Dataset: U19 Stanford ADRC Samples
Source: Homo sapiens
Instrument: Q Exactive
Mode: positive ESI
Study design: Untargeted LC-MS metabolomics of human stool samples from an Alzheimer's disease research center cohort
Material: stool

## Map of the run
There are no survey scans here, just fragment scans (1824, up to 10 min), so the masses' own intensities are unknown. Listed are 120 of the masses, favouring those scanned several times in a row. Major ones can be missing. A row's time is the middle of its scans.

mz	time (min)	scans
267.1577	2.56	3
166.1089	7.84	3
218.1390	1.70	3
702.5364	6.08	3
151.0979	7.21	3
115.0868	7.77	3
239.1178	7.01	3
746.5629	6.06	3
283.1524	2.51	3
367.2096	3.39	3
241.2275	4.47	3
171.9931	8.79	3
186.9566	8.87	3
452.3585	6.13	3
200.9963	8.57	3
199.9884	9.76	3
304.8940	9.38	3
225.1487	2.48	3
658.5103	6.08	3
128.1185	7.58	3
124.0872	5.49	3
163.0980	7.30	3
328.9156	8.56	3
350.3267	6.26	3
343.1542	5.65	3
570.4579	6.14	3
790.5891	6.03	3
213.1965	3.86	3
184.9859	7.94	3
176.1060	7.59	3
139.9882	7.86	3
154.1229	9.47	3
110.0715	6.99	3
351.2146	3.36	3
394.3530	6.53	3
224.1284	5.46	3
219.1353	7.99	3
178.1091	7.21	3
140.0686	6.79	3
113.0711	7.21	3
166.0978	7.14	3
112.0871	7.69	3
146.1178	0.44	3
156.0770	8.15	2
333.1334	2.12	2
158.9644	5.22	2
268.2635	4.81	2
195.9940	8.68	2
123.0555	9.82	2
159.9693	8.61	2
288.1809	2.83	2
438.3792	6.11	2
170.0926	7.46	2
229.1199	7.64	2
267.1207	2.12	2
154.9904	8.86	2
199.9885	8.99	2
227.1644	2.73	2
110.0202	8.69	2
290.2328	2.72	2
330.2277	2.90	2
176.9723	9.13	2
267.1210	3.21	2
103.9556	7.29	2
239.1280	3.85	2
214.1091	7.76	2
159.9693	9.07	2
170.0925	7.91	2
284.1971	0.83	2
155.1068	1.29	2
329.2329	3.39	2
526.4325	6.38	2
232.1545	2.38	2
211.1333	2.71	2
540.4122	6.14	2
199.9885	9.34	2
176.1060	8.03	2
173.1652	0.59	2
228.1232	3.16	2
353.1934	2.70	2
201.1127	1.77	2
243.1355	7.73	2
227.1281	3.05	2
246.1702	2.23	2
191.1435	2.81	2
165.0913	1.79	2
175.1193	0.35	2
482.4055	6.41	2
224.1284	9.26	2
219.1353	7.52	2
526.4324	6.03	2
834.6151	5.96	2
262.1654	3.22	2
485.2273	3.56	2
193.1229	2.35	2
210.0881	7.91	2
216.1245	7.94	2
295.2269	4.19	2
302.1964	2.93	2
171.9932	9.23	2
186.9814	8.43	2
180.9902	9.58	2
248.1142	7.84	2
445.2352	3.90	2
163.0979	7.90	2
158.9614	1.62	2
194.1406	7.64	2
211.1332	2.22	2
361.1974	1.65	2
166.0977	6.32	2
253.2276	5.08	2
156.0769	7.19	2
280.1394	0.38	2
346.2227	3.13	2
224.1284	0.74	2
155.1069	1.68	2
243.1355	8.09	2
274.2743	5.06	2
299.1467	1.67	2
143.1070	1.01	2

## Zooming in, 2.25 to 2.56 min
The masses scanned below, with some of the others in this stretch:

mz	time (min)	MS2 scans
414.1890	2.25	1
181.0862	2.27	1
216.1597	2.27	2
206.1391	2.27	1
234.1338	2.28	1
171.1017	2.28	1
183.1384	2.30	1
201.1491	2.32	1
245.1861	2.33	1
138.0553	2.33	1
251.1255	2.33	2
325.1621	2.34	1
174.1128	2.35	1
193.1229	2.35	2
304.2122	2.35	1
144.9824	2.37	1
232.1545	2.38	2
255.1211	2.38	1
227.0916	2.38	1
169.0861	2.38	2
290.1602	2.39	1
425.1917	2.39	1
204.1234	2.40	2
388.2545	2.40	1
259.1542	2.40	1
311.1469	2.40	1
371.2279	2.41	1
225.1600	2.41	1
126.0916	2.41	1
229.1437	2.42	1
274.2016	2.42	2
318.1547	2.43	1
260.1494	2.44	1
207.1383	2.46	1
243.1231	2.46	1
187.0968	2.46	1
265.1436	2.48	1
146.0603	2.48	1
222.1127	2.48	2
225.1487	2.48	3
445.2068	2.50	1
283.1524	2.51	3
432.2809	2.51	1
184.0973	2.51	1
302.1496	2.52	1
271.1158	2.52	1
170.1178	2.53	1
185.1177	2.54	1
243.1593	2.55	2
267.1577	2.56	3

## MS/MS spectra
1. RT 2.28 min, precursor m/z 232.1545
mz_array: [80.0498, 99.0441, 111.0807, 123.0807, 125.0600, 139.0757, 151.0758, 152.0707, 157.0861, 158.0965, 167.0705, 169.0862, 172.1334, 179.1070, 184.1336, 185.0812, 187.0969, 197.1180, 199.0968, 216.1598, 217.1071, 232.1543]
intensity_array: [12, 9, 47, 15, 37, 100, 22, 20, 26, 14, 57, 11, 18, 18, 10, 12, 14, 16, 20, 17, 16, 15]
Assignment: Ion formula C11H22NO4+; adduct and structure open.
Peaks:
  232.1543 C11H22NO4+ (precursor)
  197.1180 C11H17O3+ (H2O + NH3 lost)
  187.0969 C9H15O4+ (C2H7N lost)
  184.1336 C10H18NO2+ (CH4O2 lost)
  179.1070 C11H15O2+ (2 H2O + NH3 lost)
  172.1334 C9H18NO2+ (C2H4O2 lost)
  169.0862 C9H13O3+
  157.0861 C8H13O3+ (C3H9NO lost)
  152.0707 C8H10NO2+
  151.0758 C9H11O2+
  139.0757 C8H11O2+
  125.0600 C7H9O2+
  123.0807 C8H11O+
  111.0807 C7H11O+
  99.0441 C5H7O2+

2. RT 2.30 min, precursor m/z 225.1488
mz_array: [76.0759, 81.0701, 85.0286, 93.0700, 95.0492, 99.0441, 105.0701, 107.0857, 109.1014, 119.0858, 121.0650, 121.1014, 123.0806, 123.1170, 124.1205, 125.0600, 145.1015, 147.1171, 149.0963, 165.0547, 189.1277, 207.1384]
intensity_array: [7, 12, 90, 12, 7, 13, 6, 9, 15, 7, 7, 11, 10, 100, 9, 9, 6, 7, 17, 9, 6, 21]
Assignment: Ion formula C13H21O3+; adduct and structure open.
Peaks:
  207.1384 C13H19O2+ (H2O lost)
  189.1277 C13H17O+ (2 H2O lost)
  149.0963 C10H13O+ (C3H8O2 lost)
  147.1171 C11H15+ (C2H6O3 lost)
  145.1015 C11H13+
  125.0600 C7H9O2+
  123.1170 C9H15+
  123.0806 C8H11O+
  121.1014 C9H13+
  121.0650 C8H9O+
  119.0858 C9H11+
  109.1014 C8H13+
  107.0857 C8H11+
  105.0701 C8H9+
  99.0441 C5H7O2+
  95.0492 C6H7O+
  93.0700 C7H9+
  85.0286 C4H5O2+
  81.0701 C6H9+

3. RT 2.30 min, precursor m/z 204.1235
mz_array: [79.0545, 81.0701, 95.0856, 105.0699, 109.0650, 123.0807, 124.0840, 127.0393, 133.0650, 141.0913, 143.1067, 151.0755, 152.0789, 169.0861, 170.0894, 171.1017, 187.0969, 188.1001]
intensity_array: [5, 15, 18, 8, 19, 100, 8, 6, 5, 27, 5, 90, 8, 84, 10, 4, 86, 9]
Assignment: Ion formula C9H18NO4+; adduct and structure open.
Peaks:
  187.0969 C9H15O4+ (NH3 lost)
  169.0861 C9H13O3+ (H2O + NH3 lost)
  151.0755 C9H11O2+ (2 H2O + NH3 lost)
  143.1067 C8H15O2+ (CH3NO2 lost)
  141.0913 C8H13O2+ (CH5NO2 lost)
  133.0650 C9H9O+
  127.0393 C6H7O3+
  123.0807 C8H11O+
  109.0650 C7H9O+
  105.0699 C8H9+
  95.0856 C7H11+
  81.0701 C6H9+
  79.0545 C6H7+

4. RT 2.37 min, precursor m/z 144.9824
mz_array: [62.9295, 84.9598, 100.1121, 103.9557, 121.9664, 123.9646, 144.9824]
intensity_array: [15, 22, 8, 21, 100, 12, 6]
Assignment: Likely inorganic or metal-containing ion.

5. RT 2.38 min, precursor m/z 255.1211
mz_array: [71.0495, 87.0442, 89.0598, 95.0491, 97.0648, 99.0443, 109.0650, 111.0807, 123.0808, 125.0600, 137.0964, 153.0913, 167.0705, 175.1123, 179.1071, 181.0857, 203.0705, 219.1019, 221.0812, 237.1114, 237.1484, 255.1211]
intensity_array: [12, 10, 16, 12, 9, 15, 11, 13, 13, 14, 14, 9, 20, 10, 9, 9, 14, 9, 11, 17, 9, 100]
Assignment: Tentative composition C11H20NaO5+. This spectrum alone may not be enough to confirm it.
Peaks:
  255.1211 C11H20NaO5+ (precursor)
  181.0857 C10H13O3+
  179.1071 C11H15O2+
  167.0705 C9H11O3+
  153.0913 C9H13O2+
  137.0964 C9H13O+
  125.0600 C7H9O2+
  123.0808 C8H11O+
  111.0807 C7H11O+
  109.0650 C7H9O+
  99.0443 C5H7O2+
  97.0648 C6H9O+
  95.0491 C6H7O+
  89.0598 C4H9O2+
  87.0442 C4H7O2+
  71.0495 C4H7O+

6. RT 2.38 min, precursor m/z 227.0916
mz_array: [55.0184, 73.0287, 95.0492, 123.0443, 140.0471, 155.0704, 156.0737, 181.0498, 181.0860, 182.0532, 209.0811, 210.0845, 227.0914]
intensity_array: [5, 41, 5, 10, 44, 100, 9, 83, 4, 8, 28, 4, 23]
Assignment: Likely COc1cc(C(=O)CCO)cc(OC)c1O (C11H14O5, [M+H]+). Class: Organooxygen compounds.
Peaks:
  227.0914 C11H15O5+ (precursor)
  209.0811 C11H13O4+ (H2O lost)
  181.0860 C10H13O3+ (CH2O2 lost)
  181.0498 C9H9O4+ (C2H6O lost)
  155.0704 C8H11O3+ from *c1cc(OC)c(O)c(OC)c1
  140.0471 C7H8O3+•
  123.0443 C7H7O2+
  95.0492 C6H7O+
  73.0287 C3H5O2+
  55.0184 C3H3O+
Possible structures for C11H14O5 [M+H]+ (probability):
  COc1cc(C(=O)CCO)cc(OC)c1O 0.73
  something else 0.27

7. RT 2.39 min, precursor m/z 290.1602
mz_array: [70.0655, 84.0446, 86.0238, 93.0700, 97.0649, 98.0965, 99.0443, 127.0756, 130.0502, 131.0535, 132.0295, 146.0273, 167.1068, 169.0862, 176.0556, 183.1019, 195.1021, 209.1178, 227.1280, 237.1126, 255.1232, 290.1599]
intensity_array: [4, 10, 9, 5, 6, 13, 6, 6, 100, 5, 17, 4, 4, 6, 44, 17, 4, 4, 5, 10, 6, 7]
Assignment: Ion C13H24NO6+, likely [M+H]+ of C13H23NO6; structure open. Class: Carboxylic acids and derivatives.
Peaks:
  290.1599 C13H24NO6+ (precursor)
  255.1232 C13H19O5+ (H2O + NH3 lost)
  237.1126 C13H17O4+ (2 H2O + NH3 lost)
  227.1280 C12H19O4+ (CH5NO2 lost)
  209.1178 C12H17O3+
  195.1021 C11H15O3+
  183.1019 C10H15O3+
  176.0556 C6H10NO5+
  169.0862 C9H13O3+
  167.1068 C10H15O2+
  132.0295 C4H6NO4+
  130.0502 C5H8NO3+
  127.0756 C7H11O2+
  99.0443 C5H7O2+
  98.0965 C6H12N+
  97.0649 C6H9O+
  93.0700 C7H9+
  86.0238 C3H4NO2+
  84.0446 C4H6NO+
  70.0655 C4H8N+

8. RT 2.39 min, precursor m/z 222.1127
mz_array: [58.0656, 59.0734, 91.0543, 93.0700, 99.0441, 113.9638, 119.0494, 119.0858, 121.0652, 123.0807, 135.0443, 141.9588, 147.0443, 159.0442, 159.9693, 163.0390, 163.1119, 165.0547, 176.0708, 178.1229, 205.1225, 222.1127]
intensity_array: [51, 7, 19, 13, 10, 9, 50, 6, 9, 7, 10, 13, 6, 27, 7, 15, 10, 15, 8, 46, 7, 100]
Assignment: Ion formula C12H16NO3+; adduct and structure open.
Peaks:
  222.1127 C12H16NO3+ (precursor)
  178.1229 C11H16NO+ (CO2 lost)
  176.0708 C10H10NO2+ (C2H6O lost)
  165.0547 C9H9O3+ (C3H7N lost)
  163.1119 C11H15O+ (CHNO2 lost)
  163.0390 C9H7O3+ (C3H9N lost)
  159.0442 C10H7O2+
  147.0443 C9H7O2+ (C3H9NO lost)
  135.0443 C8H7O2+ (C4H9NO lost)
  123.0807 C8H11O+ (C4H5NO2 lost)
  121.0652 C8H9O+
  119.0858 C9H11+
  119.0494 C8H7O+
  99.0441 C5H7O2+
  93.0700 C7H9+
  91.0543 C7H7+
  58.0656 C3H8N+

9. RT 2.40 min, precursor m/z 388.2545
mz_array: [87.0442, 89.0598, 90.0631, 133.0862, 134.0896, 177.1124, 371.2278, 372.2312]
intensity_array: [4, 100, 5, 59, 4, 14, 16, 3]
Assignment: Octaethylene glycol, OCCOCCOCCOCCOCCOCCOCCOCCO; C16H34O9, [M+NH4]+. No standard was run. Class: Organooxygen compounds.
Peaks:
  371.2278 C16H35O9+ (NH3 lost)
  177.1124 C8H17O4+ from *CCOCCOCCOCCO
  133.0862 C6H13O3+ from *CCOCCOCCO
  89.0598 C4H9O2+ from *CCOCCO
Possible structures for C16H34O9 [M+NH4]+ (probability):
  Octaethylene glycol, OCCOCCOCCOCCOCCOCCOCCOCCO 0.90
  something else 0.10

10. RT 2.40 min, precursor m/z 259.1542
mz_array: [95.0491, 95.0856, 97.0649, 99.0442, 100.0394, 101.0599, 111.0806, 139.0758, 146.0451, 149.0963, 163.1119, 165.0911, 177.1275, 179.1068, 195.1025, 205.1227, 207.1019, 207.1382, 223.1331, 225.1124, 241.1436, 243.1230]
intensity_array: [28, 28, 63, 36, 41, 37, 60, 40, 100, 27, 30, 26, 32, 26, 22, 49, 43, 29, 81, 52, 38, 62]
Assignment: Ion formula C13H23O5+; adduct and structure open.
Peaks:
  243.1230 C12H19O5+ (CH4 lost)
  241.1436 C13H21O4+ (H2O lost)
  225.1124 C12H17O4+
  223.1331 C13H19O3+ (2 H2O lost)
  207.1019 C12H15O3+
  205.1227 C13H17O2+ (3 H2O lost)
  195.1025 C11H15O3+
  179.1068 C11H15O2+
  177.1275 C12H17O+
  165.0911 C10H13O2+
  163.1119 C11H15O+
  149.0963 C10H13O+
  139.0758 C8H11O2+
  111.0806 C7H11O+
  101.0599 C5H9O2+
  99.0442 C5H7O2+
  97.0649 C6H9O+
  95.0856 C7H11+
  95.0491 C6H7O+

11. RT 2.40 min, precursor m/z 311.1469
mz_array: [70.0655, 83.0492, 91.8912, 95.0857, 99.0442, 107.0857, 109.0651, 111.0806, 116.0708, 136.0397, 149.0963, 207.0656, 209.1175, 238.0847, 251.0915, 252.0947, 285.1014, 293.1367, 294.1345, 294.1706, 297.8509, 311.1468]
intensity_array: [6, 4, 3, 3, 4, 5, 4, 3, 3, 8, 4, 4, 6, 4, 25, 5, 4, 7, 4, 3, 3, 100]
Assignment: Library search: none. No confident formula. Neutral losses: H2O to 293.1367. Fragments with one fitting formula: 149.0963 C10H13O+, 116.0708 C5H10NO2+, 111.0806 C7H11O+, 109.0651 C7H9O+, 107.0857 C8H11+, 99.0442 C5H7O2+, 95.0857 C7H11+, 83.0492 C5H7O+, 70.0655 C4H8N+.

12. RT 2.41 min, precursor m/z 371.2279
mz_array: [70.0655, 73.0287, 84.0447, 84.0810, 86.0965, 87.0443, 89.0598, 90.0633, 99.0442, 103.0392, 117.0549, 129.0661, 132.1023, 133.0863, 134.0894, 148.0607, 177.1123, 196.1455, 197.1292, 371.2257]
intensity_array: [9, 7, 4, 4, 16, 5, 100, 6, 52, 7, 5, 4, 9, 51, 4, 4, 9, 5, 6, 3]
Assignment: Appears at about the same time as scan 9, and together they fit one molecule, C16H34O9, as [M+NH4]+ there and [M+H]+ here. Without that clue: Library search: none. No confident formula. Fragments with one fitting formula: 133.0863 C6H13O3+, 132.1023 C6H14NO2+, 117.0549 C5H9O3+, 103.0392 C4H7O3+, 99.0442 C5H7O2+, 89.0598 C4H9O2+, 86.0965 C5H12N+, 73.0287 C3H5O2+, 70.0655 C4H8N+.

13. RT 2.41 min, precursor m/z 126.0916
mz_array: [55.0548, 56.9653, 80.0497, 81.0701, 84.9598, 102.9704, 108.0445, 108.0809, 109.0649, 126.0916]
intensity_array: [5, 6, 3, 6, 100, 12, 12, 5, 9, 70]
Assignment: Ion formula C7H12NO+; adduct and structure open. Much of the strong signal is not assigned to this ion.

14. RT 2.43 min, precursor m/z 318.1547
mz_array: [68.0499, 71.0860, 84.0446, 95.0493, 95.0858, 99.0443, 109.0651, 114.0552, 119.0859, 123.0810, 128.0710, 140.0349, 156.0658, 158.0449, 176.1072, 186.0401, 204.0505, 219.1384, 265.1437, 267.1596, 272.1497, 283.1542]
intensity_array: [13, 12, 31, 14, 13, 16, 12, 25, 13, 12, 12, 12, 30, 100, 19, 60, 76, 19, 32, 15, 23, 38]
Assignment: Tentative composition C14H24NO7+.
Peaks:
  272.1497 C13H22NO5+ (CH2O2 lost)
  204.0505 C7H10NO6+
  186.0401 C7H8NO5+
  176.1072 C11H14NO+
  158.0449 C6H8NO4+
  156.0658 C7H10NO3+
  140.0349 C6H6NO3+
  128.0710 C6H10NO2+
  123.0810 C8H11O+
  119.0859 C9H11+
  114.0552 C5H8NO2+
  109.0651 C7H9O+
  99.0443 C5H7O2+
  95.0858 C7H11+
  95.0493 C6H7O+
  84.0446 C4H6NO+
  71.0860 C5H11+
  68.0499 C4H6N+

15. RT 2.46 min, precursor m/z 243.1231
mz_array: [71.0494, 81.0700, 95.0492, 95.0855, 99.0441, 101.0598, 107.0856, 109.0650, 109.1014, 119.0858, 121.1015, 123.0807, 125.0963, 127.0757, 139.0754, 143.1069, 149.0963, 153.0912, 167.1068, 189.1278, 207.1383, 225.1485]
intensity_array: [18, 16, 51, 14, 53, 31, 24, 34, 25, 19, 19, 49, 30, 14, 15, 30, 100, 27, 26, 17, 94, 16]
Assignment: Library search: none. No confident formula. Neutral losses: C6H10O5 to 81.0700. Fragments with one fitting formula: 149.0963 C10H13O+, 143.1069 C8H15O2+, 127.0757 C7H11O2+, 125.0963 C8H13O+, 123.0807 C8H11O+, 121.1015 C9H13+, 119.0858 C9H11+, 109.1014 C8H13+, 109.0650 C7H9O+, 107.0856 C8H11+, 101.0598 C5H9O2+, 99.0441 C5H7O2+, 95.0855 C7H11+, 95.0492 C6H7O+, 81.0700 C6H9+, 71.0494 C4H7O+.

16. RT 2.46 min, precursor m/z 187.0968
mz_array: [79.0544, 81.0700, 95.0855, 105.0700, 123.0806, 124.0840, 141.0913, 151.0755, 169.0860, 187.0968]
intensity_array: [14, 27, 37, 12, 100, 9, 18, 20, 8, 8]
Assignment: Ion formula C9H15O4+; adduct and structure open.
Peaks:
  187.0968 C9H15O4+ (precursor)
  169.0860 C9H13O3+ (H2O lost)
  151.0755 C9H11O2+ (2 H2O lost)
  141.0913 C8H13O2+ (CH2O2 lost)
  123.0806 C8H11O+ (CH2O2 + H2O lost)
  105.0700 C8H9+
  95.0855 C7H11+ (C2H4O4 lost)
  81.0700 C6H9+
  79.0544 C6H7+

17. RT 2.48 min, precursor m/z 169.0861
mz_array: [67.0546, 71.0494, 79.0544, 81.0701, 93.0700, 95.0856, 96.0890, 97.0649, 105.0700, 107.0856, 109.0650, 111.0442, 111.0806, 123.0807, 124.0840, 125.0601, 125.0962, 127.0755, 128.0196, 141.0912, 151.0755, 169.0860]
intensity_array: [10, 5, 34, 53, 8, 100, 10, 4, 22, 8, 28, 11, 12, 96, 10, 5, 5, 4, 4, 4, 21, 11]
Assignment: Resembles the [M+H]+ spectrum of Terrein (CCCC1CC(=O)C(=O)C1=O, m/z 155.0703); the precursor differs by +CH2. Ion C9H13O3+, neutral C9H12O3. Reads as one more CH2 (methylated form or homolog). The scaffold is a hypothesis.
Peaks:
  169.0860 C9H13O3+ (precursor)
  151.0755 C9H11O2+ (H2O lost)
  141.0912 C8H13O2+ (CO lost)
  127.0755 C7H11O2+ (C2H2O lost)
  125.0601 C7H9O2+ (C2H4O lost)
  123.0807 C8H11O+ (CH2O2 lost)
  111.0806 C7H11O+ (C2H2O2 lost)
  111.0442 C6H7O2+ (C3H6O lost)
  109.0650 C7H9O+ (C2H4O2 lost)
  107.0856 C8H11+ (CH2O3 lost)
  105.0700 C8H9+ (CH2O2 + H2O lost)
  97.0649 C6H9O+ (C3H4O2 lost)
  95.0856 C7H11+ (C2H2O3 lost)
  93.0700 C7H9+ (C2H4O3 lost)
  81.0701 C6H9+ (C3H4O3 lost)
  79.0544 C6H7+ (C3H6O3 lost)
  71.0494 C4H7O+ (C5H6O2 lost)
  67.0546 C5H7+

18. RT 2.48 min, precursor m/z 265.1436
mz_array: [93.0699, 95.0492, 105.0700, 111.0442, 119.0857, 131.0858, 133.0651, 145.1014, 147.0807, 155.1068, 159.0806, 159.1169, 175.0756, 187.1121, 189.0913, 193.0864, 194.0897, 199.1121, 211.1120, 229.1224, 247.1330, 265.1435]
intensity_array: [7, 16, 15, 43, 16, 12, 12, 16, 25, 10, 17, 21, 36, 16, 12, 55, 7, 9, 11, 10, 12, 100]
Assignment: Ion formula C15H21O4+; adduct and structure open.
Peaks:
  265.1435 C15H21O4+ (precursor)
  247.1330 C15H19O3+ (H2O lost)
  229.1224 C15H17O2+ (2 H2O lost)
  211.1120 C15H15O+ (3 H2O lost)
  199.1121 C14H15O+
  193.0864 C11H13O3+ (C4H8O lost)
  189.0913 C12H13O2+ (C3H8O2 lost)
  187.1121 C13H15O+ (C2H6O3 lost)
  175.0756 C11H11O2+ (C4H10O2 lost)
  159.1169 C12H15+
  159.0806 C11H11O+
  155.1068 C9H15O2+
  147.0807 C10H11O+
  145.1014 C11H13+
  133.0651 C9H9O+
  131.0858 C10H11+
  119.0857 C9H11+
  111.0442 C6H7O2+
  105.0700 C8H9+
  95.0492 C6H7O+
  93.0699 C7H9+

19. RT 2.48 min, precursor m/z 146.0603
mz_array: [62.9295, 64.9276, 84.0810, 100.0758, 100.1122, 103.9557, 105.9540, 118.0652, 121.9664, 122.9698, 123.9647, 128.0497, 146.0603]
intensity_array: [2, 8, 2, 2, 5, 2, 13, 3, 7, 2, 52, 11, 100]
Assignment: Tentative composition C9H8NO+.

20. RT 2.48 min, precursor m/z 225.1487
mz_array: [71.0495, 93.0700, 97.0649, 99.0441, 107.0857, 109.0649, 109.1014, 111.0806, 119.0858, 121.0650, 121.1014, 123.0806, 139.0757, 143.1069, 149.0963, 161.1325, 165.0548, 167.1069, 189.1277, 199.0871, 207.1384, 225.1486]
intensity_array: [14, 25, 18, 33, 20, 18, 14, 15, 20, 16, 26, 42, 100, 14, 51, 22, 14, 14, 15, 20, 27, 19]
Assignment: Ion formula C13H21O3+; adduct and structure open.
Peaks:
  225.1486 C13H21O3+ (precursor)
  207.1384 C13H19O2+ (H2O lost)
  189.1277 C13H17O+ (2 H2O lost)
  167.1069 C10H15O2+ (C3H6O lost)
  161.1325 C12H17+ (CH2O2 + H2O lost)
  149.0963 C10H13O+ (C3H8O2 lost)
  143.1069 C8H15O2+ (C5H6O lost)
  139.0757 C8H11O2+ (C5H10O lost)
  123.0806 C8H11O+
  121.1014 C9H13+
  121.0650 C8H9O+
  119.0858 C9H11+
  111.0806 C7H11O+
  109.1014 C8H13+
  109.0649 C7H9O+
  107.0857 C8H11+
  99.0441 C5H7O2+
  97.0649 C6H9O+
  93.0700 C7H9+
  71.0495 C4H7O+

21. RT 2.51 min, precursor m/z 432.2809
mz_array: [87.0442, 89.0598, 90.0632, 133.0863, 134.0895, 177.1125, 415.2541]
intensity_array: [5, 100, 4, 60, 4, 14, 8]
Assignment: Likely Nonaethylene glycol, OCCOCCOCCOCCOCCOCCOCCOCCOCCO (C18H38O10, [M+NH4]+). Class: Organooxygen compounds.
Peaks:
  415.2541 C18H39O10+ (NH3 lost)
  177.1125 C8H17O4+ from *CCOCCOCCOCCO
  133.0863 C6H13O3+ from *CCOCCOCCO
  89.0598 C4H9O2+ from *CCOCCO
  87.0442 C4H7O2+
Possible structures for C18H38O10 [M+NH4]+ (probability):
  Nonaethylene glycol, OCCOCCOCCOCCOCCOCCOCCOCCOCCO 0.88
  something else 0.12

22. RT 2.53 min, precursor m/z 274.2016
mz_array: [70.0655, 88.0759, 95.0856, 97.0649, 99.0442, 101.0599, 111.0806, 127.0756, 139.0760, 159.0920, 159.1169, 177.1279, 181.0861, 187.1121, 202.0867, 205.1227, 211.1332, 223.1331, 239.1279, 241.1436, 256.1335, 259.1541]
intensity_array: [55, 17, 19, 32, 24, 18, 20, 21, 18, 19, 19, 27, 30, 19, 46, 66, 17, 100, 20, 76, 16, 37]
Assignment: Tentative composition C14H28NO4+. A better scan would help confirm this. Much of the strong signal is not assigned to this ion.

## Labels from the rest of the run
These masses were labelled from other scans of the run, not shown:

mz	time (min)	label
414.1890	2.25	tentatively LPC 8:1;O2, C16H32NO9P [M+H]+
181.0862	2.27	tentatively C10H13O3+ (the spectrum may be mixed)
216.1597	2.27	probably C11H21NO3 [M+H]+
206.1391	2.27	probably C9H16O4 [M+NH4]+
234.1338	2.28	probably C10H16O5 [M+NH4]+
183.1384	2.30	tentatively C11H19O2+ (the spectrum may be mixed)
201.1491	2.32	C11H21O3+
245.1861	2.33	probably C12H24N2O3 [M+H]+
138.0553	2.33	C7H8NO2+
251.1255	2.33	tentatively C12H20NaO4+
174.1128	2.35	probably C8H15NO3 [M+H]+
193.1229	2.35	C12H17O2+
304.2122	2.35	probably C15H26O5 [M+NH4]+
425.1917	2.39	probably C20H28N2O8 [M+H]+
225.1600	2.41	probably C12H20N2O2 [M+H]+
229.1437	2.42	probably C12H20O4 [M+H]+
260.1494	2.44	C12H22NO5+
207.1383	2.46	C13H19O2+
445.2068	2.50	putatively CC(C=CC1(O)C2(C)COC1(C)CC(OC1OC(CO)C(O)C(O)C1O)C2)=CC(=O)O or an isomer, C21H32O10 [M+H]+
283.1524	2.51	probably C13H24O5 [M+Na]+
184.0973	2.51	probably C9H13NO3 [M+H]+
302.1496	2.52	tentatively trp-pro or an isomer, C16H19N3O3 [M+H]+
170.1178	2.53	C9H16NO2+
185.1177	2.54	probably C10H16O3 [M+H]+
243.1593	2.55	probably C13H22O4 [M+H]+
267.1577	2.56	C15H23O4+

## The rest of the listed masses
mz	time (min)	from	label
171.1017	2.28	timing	probably [M+H-H2O]+ of the molecule that gives 206.1391 (C9H16O4)
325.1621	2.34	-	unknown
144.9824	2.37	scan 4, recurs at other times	probably an inorganic or metal-containing ion (perhaps background, or a peak's tail)
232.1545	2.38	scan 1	C11H22NO4+
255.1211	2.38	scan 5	tentatively C11H20NaO5+
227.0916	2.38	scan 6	likely COc1cc(C(=O)CCO)cc(OC)c1O, C11H14O5 [M+H]+
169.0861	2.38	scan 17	probably C9H12O3 [M+H]+
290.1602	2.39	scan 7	probably C13H23NO6 [M+H]+
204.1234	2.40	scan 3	C9H18NO4+
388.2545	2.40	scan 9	Octaethylene glycol, C16H34O9 [M+NH4]+, usually a lab contaminant
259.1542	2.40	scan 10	C13H23O5+
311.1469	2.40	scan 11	unknown
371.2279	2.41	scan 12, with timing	probably [M+H]+ of the molecule that gives 388.2545 (Octaethylene glycol), usually a lab contaminant
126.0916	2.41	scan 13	probably C7H12NO+ (the spectrum may be mixed)
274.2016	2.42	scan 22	tentatively C14H28NO4+ (the spectrum may be mixed)
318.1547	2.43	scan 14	tentatively C14H24NO7+
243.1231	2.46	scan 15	unknown
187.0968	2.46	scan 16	C9H15O4+
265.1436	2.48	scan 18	C15H21O4+
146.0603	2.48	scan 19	tentatively C9H8NO+
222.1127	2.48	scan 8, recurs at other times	C12H16NO3+ (perhaps background, or a peak's tail)
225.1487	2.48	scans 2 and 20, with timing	probably [M+H-H2O]+ of the molecule that gives 243.1593 (C13H22O4)
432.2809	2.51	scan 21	likely Nonaethylene glycol, C18H38O10 [M+NH4]+, usually a lab contaminant
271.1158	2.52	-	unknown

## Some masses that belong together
- At 2.27 min, 2 masses probably come from one molecule, C9H16O4: 206.1391 [M+NH4]+ and 171.1017 [M+H-H2O]+.
- At 2.40 min, 2 masses probably come from one molecule, Octaethylene glycol (C16H34O9), usually a lab contaminant: 388.2545 [M+NH4]+ and 371.2279 [M+H]+.
- At 2.55 min, 2 masses probably come from one molecule, C13H22O4: 243.1593 [M+H]+ and 225.1487 [M+H-H2O]+.